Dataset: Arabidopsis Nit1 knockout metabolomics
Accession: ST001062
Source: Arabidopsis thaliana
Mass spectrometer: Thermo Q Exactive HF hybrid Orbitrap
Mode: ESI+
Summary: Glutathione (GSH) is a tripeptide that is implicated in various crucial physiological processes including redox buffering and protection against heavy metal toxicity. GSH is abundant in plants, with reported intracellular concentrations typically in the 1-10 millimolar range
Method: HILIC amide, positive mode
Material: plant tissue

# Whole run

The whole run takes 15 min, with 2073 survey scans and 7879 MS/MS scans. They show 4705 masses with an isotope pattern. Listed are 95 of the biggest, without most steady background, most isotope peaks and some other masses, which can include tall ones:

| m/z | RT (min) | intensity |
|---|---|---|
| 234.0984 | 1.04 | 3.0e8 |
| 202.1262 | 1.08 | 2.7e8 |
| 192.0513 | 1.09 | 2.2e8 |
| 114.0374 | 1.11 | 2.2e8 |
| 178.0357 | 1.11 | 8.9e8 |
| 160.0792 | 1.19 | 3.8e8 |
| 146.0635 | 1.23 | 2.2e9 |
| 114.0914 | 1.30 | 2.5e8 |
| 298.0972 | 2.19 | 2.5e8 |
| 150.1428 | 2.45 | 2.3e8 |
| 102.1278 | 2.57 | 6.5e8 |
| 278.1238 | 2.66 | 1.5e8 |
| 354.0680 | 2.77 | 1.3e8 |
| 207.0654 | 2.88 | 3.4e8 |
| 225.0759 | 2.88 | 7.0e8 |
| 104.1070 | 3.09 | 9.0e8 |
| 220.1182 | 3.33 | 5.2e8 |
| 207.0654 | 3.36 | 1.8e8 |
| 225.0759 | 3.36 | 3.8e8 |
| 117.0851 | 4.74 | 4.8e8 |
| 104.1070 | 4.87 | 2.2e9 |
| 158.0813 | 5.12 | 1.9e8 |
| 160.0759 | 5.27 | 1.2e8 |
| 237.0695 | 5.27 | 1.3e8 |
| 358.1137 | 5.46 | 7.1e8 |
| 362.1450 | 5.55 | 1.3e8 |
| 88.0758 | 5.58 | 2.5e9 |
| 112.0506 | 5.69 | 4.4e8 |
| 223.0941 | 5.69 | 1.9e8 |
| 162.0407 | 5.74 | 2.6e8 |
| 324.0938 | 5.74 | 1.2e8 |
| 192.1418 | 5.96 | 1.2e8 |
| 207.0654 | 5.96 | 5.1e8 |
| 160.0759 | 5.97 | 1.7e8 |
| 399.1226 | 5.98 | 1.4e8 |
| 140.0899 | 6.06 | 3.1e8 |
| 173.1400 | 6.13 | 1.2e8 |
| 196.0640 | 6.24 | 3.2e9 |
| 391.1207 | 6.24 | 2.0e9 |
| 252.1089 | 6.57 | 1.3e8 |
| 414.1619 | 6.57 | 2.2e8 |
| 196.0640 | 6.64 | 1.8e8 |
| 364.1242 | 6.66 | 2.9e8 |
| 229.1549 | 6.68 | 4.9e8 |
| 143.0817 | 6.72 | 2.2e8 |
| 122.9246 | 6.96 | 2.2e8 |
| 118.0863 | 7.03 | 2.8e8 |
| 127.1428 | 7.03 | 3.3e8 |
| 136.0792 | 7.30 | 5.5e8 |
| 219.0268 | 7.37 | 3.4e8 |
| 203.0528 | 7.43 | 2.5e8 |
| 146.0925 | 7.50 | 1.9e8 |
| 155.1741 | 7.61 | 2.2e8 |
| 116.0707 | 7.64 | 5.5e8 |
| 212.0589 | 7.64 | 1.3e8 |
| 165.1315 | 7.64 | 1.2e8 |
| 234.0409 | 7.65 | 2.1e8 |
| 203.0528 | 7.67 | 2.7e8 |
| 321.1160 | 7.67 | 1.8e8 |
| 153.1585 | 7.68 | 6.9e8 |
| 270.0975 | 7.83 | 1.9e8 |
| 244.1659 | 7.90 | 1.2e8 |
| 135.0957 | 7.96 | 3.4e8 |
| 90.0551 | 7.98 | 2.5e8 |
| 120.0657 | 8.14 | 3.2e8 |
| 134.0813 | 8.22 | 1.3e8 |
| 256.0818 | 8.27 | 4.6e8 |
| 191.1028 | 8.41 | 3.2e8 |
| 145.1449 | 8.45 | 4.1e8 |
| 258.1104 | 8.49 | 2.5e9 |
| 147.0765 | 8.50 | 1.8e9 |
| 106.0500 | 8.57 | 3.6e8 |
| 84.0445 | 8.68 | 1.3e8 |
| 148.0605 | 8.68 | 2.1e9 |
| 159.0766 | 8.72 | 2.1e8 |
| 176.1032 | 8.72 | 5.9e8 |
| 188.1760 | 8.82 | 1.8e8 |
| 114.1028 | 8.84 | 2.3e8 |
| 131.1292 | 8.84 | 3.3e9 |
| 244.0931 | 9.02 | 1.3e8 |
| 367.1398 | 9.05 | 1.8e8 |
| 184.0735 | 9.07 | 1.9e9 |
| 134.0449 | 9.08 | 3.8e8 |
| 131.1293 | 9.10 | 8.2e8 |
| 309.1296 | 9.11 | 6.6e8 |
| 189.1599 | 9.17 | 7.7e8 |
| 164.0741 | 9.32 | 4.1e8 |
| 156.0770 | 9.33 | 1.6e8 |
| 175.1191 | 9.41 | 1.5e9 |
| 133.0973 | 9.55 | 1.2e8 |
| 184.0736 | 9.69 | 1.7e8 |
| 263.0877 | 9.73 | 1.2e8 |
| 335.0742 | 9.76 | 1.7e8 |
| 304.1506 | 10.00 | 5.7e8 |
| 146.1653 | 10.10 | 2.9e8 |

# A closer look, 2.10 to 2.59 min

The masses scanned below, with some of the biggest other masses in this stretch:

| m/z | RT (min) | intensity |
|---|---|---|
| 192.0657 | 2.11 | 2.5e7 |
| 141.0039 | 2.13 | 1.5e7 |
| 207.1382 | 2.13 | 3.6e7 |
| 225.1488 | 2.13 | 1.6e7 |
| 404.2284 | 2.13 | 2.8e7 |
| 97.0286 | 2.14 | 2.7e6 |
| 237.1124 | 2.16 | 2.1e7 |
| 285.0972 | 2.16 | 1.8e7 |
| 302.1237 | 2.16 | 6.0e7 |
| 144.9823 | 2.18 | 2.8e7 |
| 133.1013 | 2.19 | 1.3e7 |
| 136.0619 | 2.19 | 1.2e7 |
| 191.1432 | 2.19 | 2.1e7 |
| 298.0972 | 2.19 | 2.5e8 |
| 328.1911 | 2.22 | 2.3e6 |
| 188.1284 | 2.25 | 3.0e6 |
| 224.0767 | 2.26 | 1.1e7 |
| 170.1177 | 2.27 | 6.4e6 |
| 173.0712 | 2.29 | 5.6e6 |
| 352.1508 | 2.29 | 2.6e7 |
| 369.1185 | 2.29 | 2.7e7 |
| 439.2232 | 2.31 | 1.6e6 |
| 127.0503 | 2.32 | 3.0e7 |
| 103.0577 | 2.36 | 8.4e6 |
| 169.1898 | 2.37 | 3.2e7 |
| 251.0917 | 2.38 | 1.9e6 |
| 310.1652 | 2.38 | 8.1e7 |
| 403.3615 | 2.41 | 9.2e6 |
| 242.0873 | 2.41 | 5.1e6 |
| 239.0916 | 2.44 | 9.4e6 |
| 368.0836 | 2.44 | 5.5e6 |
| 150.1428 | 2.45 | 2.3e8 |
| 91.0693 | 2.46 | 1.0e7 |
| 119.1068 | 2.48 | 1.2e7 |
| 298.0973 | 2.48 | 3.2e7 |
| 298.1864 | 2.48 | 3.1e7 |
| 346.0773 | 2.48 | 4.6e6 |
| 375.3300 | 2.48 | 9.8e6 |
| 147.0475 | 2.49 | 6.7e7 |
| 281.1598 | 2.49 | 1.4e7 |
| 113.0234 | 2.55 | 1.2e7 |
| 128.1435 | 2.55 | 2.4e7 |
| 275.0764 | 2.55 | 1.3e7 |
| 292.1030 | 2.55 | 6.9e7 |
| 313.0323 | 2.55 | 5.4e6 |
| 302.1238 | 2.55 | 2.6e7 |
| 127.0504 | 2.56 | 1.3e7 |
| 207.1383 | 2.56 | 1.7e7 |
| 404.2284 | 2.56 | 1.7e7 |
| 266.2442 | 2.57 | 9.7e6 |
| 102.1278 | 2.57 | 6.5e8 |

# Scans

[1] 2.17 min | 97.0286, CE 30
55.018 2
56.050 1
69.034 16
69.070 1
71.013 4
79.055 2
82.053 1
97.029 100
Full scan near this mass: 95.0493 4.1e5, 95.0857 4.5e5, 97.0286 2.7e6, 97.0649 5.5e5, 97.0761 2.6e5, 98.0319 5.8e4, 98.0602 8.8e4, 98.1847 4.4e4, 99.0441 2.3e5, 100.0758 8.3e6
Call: C5H5O2+; most likely C5H4O2 as [M+H]+. No structure assigned. Confidence 0.86.
Chance of each structure for C5H4O2 [M+H]+:
  7% 4-Pyrone, O=c1ccocc1
  5% 2,5-dioxabicyclo[4.1.0]hepta-1(6),3-diene, C1=COC2=C(C2)O1
  88% not listed

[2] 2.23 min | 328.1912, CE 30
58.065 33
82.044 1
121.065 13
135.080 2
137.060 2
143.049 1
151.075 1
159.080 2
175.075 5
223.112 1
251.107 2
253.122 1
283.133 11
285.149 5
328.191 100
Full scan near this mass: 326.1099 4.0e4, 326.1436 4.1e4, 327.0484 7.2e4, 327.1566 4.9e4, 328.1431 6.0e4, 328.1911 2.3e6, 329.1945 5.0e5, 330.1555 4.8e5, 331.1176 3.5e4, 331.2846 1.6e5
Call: Assigned ions: 285.149 C18H21O3+, 283.133 C18H19O3+, 175.075 C11H11O2+, 135.080 C9H11O+, 121.065 C8H9O+, 58.065 C3H8N+. C20H26NO3+; most likely C20H26NO3 as [M]+. No structure assigned. Confidence 0.98.
Chance of each structure for C20H26NO3 [M]+:
  11% COc1ccc(CC2c3cc(O)c(OC)cc3CC[N+]2(C)C)cc1
  5% COc1ccc(CC2c3cc(OC)c(O)cc3CC[N+]2(C)C)cc1 (in silico)
  84% not listed

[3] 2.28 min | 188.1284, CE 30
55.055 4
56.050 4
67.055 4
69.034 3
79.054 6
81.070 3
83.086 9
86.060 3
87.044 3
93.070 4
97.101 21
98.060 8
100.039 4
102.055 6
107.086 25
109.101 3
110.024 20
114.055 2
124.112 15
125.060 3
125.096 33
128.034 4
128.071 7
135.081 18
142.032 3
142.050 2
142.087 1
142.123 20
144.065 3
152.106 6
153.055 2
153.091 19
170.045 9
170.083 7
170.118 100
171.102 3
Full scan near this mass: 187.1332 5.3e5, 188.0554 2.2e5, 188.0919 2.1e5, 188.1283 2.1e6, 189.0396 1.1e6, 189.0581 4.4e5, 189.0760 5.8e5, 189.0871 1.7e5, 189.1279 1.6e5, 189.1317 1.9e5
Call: C9H18NO3+; most likely C9H17NO3 as [M+H]+. No structure assigned. Confidence 0.95.
Chance of each structure for C9H17NO3 [M+H]+:
  34% 9-amino-9-oxononanoic acid, NC(=O)CCCCCCCC(=O)O
  7% 8-amino-7-oxononanoic acid, CC(N)C(=O)CCCCCC(=O)O
  5% 8-amino-2-methyl-8-oxooctanoic acid, CC(CCCCCC(N)=O)C(=O)O
  54% not listed

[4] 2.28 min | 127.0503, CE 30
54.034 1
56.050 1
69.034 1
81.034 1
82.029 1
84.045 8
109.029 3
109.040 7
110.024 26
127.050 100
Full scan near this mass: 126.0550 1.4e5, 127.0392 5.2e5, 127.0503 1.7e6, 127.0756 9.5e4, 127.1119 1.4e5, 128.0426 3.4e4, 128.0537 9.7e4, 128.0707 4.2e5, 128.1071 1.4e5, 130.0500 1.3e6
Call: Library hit: Thymine; C5H6N2O2; [M+H]+; Cc1cnc(O)nc1O.

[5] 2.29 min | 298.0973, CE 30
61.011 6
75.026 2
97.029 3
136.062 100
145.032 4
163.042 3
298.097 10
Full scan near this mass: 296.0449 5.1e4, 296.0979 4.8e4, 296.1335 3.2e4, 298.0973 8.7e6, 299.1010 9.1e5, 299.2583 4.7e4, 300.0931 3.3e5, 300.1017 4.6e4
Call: Assigned ions: 136.062 C5H6N5+, 61.011 C2H5S+. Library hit: 5'-methylthioadenosine; C11H15N5O3S; [M+H]+; CSCC1OC(n2cnc3c(N)ncnc32)C(O)C1O.

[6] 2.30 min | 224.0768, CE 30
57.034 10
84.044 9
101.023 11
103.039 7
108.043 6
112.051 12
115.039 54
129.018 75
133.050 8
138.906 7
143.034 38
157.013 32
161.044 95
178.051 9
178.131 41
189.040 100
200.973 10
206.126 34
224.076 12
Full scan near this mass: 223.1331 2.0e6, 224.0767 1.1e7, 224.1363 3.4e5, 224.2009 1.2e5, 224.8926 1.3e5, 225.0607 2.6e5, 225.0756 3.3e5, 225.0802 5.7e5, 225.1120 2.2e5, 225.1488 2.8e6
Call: C7H14NO7+; most likely C7H10O7 as [M+NH4]+. No structure assigned. Confidence 0.99.

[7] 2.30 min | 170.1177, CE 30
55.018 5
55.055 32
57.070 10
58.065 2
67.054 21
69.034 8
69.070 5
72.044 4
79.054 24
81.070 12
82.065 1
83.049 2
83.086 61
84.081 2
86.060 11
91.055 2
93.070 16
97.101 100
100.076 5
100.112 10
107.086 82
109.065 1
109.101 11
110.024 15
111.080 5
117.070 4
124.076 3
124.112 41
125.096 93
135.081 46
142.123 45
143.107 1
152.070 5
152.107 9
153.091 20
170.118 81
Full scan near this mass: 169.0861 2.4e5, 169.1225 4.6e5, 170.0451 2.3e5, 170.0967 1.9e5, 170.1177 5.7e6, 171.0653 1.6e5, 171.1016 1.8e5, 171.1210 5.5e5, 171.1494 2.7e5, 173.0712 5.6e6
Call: Assigned product ions: 125.096 C8H13O+, 107.086 C8H11+, 97.101 C7H13+, 83.086 C6H11+. The ion is C9H16NO2+. Confidence 1.00.

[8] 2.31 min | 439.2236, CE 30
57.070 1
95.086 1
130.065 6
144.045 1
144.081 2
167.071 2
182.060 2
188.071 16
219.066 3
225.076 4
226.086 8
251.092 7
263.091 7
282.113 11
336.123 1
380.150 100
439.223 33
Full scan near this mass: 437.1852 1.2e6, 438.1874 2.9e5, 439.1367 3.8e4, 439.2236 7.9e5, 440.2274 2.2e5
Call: The ion is C25H31N2O5+. Confidence 0.99.

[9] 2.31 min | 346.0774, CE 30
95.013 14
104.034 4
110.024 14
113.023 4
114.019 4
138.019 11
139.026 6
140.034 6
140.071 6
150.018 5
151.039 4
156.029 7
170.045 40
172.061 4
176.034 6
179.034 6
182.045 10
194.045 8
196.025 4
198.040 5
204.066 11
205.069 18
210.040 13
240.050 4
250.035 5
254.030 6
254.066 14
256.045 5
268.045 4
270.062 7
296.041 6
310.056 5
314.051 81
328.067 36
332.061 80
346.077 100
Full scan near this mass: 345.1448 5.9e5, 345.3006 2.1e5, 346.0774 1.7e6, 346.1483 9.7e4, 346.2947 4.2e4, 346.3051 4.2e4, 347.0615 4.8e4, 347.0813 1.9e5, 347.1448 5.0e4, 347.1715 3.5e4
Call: Peaks explained: 332.061 C12H14NO10+, 314.051 C12H12NO9+, 170.045 C7H8NO4+. The ion is C13H16NO10+. Confidence 0.99.

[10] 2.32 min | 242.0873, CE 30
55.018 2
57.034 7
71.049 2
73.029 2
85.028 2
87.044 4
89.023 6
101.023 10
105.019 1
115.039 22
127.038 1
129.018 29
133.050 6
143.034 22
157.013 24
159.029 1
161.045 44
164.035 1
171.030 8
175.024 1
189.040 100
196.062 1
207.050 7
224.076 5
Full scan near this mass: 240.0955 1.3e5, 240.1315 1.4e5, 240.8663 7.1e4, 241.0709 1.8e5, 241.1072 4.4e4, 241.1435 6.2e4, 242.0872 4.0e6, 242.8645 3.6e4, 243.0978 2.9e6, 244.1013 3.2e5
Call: C7H16NO8+; most likely C7H12O8 as [M+NH4]+. No structure assigned. Confidence 1.00.
Chance of each structure for C7H12O8 [M+NH4]+:
  7% 2,3,5-trihydroxy-4-methoxyhexanedioic acid, COC(C(O)C(=O)O)C(O)C(O)C(=O)O
  4% 3,4,5,6-tetrahydroxy-4-methoxyoxane-2-carboxylic acid, COC1(O)C(O)C(O)OC(C(=O)O)C1O
  4% 3,4,5,6-tetrahydroxy-3-methoxyoxane-2-carboxylic acid, COC1(O)C(C(=O)O)OC(O)C(O)C1O
  3% 2,3,4-trihydroxy-5-methoxyhexanedioic acid, COC(C(=O)O)C(O)C(O)C(O)C(=O)O (in silico)
  82% not listed

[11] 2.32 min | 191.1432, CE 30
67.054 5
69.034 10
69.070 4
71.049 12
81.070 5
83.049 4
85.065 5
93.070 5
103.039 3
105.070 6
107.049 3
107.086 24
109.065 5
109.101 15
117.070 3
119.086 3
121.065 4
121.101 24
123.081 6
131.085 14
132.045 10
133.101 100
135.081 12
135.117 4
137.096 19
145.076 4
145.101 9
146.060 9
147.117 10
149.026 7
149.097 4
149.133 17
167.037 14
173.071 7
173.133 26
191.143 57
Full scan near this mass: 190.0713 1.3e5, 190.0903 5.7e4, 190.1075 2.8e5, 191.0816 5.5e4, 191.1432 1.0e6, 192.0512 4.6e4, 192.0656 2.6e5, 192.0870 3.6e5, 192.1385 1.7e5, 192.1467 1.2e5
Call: Fragment formulas: 173.133 C13H17+, 133.101 C10H13+. The ion is C13H19O+. Confidence 1.00.

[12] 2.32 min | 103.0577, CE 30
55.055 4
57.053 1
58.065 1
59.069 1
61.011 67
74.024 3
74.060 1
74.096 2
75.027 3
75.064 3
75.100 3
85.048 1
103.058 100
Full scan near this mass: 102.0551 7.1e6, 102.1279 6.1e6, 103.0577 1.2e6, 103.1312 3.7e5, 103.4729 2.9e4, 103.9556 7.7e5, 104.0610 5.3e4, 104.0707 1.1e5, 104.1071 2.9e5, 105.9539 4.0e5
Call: Peaks explained: 61.011 C2H5S+, 55.055 C4H7+. The ion is C5H11S+. Confidence 1.00.
Chance of each structure for C5H12OS [M+H-H2O]+:
  21% 4-methylsulanylbutan-2-ol, CSCCC(C)O
  7% 4-(Methylthio)butanol, CSCCCCO
  72% not listed

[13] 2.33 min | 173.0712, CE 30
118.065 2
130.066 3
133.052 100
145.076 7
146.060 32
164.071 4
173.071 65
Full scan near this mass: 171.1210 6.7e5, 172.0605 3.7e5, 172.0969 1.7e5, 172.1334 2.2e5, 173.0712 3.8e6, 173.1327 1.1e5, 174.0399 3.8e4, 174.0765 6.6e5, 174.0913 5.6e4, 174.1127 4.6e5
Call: Fragment formulas: 146.060 C9H8NO+, 145.076 C9H9N2+. The ion is C10H9N2O+. Confidence 1.00.

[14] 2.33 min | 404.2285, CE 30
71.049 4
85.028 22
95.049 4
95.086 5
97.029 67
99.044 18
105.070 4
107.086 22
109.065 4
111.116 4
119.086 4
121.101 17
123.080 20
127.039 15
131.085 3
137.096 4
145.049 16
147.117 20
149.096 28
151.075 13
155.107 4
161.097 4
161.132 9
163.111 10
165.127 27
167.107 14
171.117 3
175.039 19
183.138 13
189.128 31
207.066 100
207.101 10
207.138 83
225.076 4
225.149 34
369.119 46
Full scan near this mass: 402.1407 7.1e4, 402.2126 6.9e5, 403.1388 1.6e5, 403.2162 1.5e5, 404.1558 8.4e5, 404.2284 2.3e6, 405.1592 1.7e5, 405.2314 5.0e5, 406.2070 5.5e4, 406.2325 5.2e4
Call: Fragment formulas: 207.138 C13H19O2+, 207.066 C11H11O4+. C19H34NO8+; most likely C19H30O8 as [M+NH4]+. No structure assigned. Confidence 0.99.
Chance of each structure for C19H30O8 [M+NH4]+:
  9% CC(=O)C=CC12OC1(C)CC(OC1OC(CO)C(O)C(O)C1O)CC2(C)C
  3% Sonchuionoside C, CC(=O)C=CC1=C(C)C(O)C(OC2OC(CO)C(O)C(O)C2O)CC1(C)C
  88% not listed

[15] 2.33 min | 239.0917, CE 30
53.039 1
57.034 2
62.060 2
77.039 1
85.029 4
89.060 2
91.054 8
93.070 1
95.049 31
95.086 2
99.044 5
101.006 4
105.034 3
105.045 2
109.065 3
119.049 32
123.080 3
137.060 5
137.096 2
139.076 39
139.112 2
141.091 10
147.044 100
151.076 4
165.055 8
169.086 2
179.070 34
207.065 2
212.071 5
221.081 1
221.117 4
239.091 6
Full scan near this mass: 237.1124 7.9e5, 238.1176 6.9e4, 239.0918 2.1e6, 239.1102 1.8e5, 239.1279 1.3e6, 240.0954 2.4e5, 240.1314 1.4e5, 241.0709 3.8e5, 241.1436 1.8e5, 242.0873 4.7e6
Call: Fragment formulas: 179.070 C10H11O3+, 147.044 C9H7O2+, 139.076 C8H11O2+. The ion is C12H15O5+. Confidence 1.00.

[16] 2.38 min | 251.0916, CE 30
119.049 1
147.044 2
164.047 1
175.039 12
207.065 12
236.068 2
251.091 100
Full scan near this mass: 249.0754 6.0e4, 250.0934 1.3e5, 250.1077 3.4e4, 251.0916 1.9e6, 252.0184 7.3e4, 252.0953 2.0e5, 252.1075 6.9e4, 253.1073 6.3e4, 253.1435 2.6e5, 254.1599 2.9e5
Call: Peaks explained: 207.065 C11H11O4+, 175.039 C10H7O3+, 147.044 C9H7O2+, 119.049 C8H7O+. The ion is C13H15O5+. Confidence 1.00.

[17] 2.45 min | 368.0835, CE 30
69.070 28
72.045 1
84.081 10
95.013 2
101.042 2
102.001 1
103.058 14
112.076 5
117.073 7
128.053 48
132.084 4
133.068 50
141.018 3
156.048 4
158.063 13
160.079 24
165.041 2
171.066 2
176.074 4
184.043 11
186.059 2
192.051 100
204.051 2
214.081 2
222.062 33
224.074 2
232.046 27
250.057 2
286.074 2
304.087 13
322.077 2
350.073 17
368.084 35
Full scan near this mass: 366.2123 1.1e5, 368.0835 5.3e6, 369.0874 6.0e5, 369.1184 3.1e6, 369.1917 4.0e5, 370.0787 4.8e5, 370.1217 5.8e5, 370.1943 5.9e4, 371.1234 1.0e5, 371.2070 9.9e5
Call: Fragments: 350.073 C13H20NO6S2+, 160.079 C7H14NOS+, 133.068 C6H13OS+, 128.053 C6H10NS+, 103.058 C5H11S+, 69.070 C5H9+. Ion formula probably C13H22NO7S2+. Confidence 0.81.

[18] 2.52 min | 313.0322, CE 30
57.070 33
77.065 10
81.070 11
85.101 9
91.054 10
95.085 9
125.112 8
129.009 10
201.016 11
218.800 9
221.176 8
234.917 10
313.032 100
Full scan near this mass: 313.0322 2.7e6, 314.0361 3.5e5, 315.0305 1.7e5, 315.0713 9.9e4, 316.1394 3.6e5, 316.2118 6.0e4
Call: C11H14KO8+; most likely C11H14O8 as [M+K]+. No structure assigned. Confidence 0.83. Class: Organooxygen compounds. This ion alone may not settle the call.

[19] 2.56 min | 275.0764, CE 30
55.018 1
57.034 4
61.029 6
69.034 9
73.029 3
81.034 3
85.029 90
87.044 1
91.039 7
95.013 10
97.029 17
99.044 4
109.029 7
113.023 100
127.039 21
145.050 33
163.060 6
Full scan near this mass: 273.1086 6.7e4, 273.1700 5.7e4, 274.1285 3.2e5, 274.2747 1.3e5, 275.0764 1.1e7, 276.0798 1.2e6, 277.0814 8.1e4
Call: Elutes with scan 18, and the two masses fit one molecule, C11H14O8, as [M+K]+ there and [M+H]+ here. So this ion is probably C11H15O8+.

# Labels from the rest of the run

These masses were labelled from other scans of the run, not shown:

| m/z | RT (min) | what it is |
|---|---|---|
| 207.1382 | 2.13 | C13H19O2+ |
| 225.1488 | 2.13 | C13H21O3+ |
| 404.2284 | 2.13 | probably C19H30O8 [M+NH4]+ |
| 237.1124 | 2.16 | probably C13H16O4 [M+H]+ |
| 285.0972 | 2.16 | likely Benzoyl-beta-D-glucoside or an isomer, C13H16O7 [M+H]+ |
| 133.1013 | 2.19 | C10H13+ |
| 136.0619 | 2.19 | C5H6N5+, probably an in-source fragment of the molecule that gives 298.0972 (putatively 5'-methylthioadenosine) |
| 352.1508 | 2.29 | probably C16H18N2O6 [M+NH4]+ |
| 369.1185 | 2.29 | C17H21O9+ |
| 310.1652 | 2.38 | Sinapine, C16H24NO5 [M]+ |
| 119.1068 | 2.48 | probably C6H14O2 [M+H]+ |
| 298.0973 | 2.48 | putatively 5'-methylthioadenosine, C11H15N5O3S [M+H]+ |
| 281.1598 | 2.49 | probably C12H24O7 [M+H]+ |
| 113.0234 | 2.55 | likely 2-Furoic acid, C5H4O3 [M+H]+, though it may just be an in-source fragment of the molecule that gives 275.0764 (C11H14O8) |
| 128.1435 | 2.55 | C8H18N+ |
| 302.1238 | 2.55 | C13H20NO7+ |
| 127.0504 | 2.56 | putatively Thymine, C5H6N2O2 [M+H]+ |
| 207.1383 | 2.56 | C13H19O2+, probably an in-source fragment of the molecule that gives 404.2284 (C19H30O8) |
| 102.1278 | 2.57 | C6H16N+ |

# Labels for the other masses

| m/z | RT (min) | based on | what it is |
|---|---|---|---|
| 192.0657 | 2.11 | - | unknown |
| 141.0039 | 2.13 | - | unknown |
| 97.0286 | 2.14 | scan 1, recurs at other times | probably C5H4O2 [M+H]+ (perhaps background, or a peak's tail) |
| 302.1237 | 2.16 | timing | probably [M+NH4]+ of the molecule that gives 285.0972 (likely Benzoyl-beta-D-glucoside or an isomer) |
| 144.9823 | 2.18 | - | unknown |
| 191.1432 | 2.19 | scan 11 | C13H19O+ |
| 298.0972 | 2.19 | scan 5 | putatively 5'-methylthioadenosine, C11H15N5O3S [M+H]+ |
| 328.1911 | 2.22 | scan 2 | probably C20H26NO3 [M]+ |
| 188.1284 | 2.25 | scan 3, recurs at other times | probably C9H17NO3 [M+H]+ (perhaps background, or a peak's tail) |
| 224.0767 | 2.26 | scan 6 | probably C7H10O7 [M+NH4]+ |
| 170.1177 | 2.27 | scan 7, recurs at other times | C9H16NO2+ (perhaps background, or a peak's tail) |
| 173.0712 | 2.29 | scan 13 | C10H9N2O+ |
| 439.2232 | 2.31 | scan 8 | C25H31N2O5+ |
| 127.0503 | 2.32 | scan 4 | putatively Thymine, C5H6N2O2 [M+H]+ |
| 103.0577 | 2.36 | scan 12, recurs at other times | C5H11S+ (perhaps background, or a peak's tail) |
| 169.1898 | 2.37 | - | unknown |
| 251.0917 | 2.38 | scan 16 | C13H15O5+ |
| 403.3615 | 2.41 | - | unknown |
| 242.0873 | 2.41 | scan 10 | probably C7H12O8 [M+NH4]+ |
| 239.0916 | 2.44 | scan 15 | C12H15O5+ |
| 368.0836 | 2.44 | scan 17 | tentatively C13H22NO7S2+ |
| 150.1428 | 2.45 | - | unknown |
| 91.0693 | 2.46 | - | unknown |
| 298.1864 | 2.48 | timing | probably [M+NH4]+ of the molecule that gives 281.1598 (C12H24O7) |
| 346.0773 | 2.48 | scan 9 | C13H16NO10+ |
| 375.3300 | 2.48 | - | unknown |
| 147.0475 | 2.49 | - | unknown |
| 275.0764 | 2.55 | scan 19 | probably C11H14O8 [M+H]+ |
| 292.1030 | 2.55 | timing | probably [M+NH4]+ of the molecule that gives 275.0764 (C11H14O8) |
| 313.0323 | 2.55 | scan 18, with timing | probably [M+K]+ of the molecule that gives 275.0764 (C11H14O8) |
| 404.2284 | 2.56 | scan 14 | probably C19H30O8 [M+NH4]+ |
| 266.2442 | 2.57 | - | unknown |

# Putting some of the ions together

- At 2.16 min, 2 masses probably come from one molecule, likely Benzoyl-beta-D-glucoside or an isomer (C13H16O7): 285.0972 [M+H]+ and 302.1237 [M+NH4]+.
- At 2.19 min, 2 masses probably come from one molecule, putatively 5'-methylthioadenosine (C11H15N5O3S): 298.0972 [M+H]+ and 136.0619 fragment.
- At 2.49 min, 2 masses probably come from one molecule, C12H24O7: 281.1598 [M+H]+ and 298.1864 [M+NH4]+.
- At 2.55 min, 3 masses probably come from one molecule, C11H14O8: 275.0764 [M+H]+, 292.1030 [M+NH4]+ and 313.0323 [M+K]+.
- At 2.56 min, 2 masses probably come from one molecule, C19H30O8: 404.2284 [M+NH4]+ and 207.1383 fragment.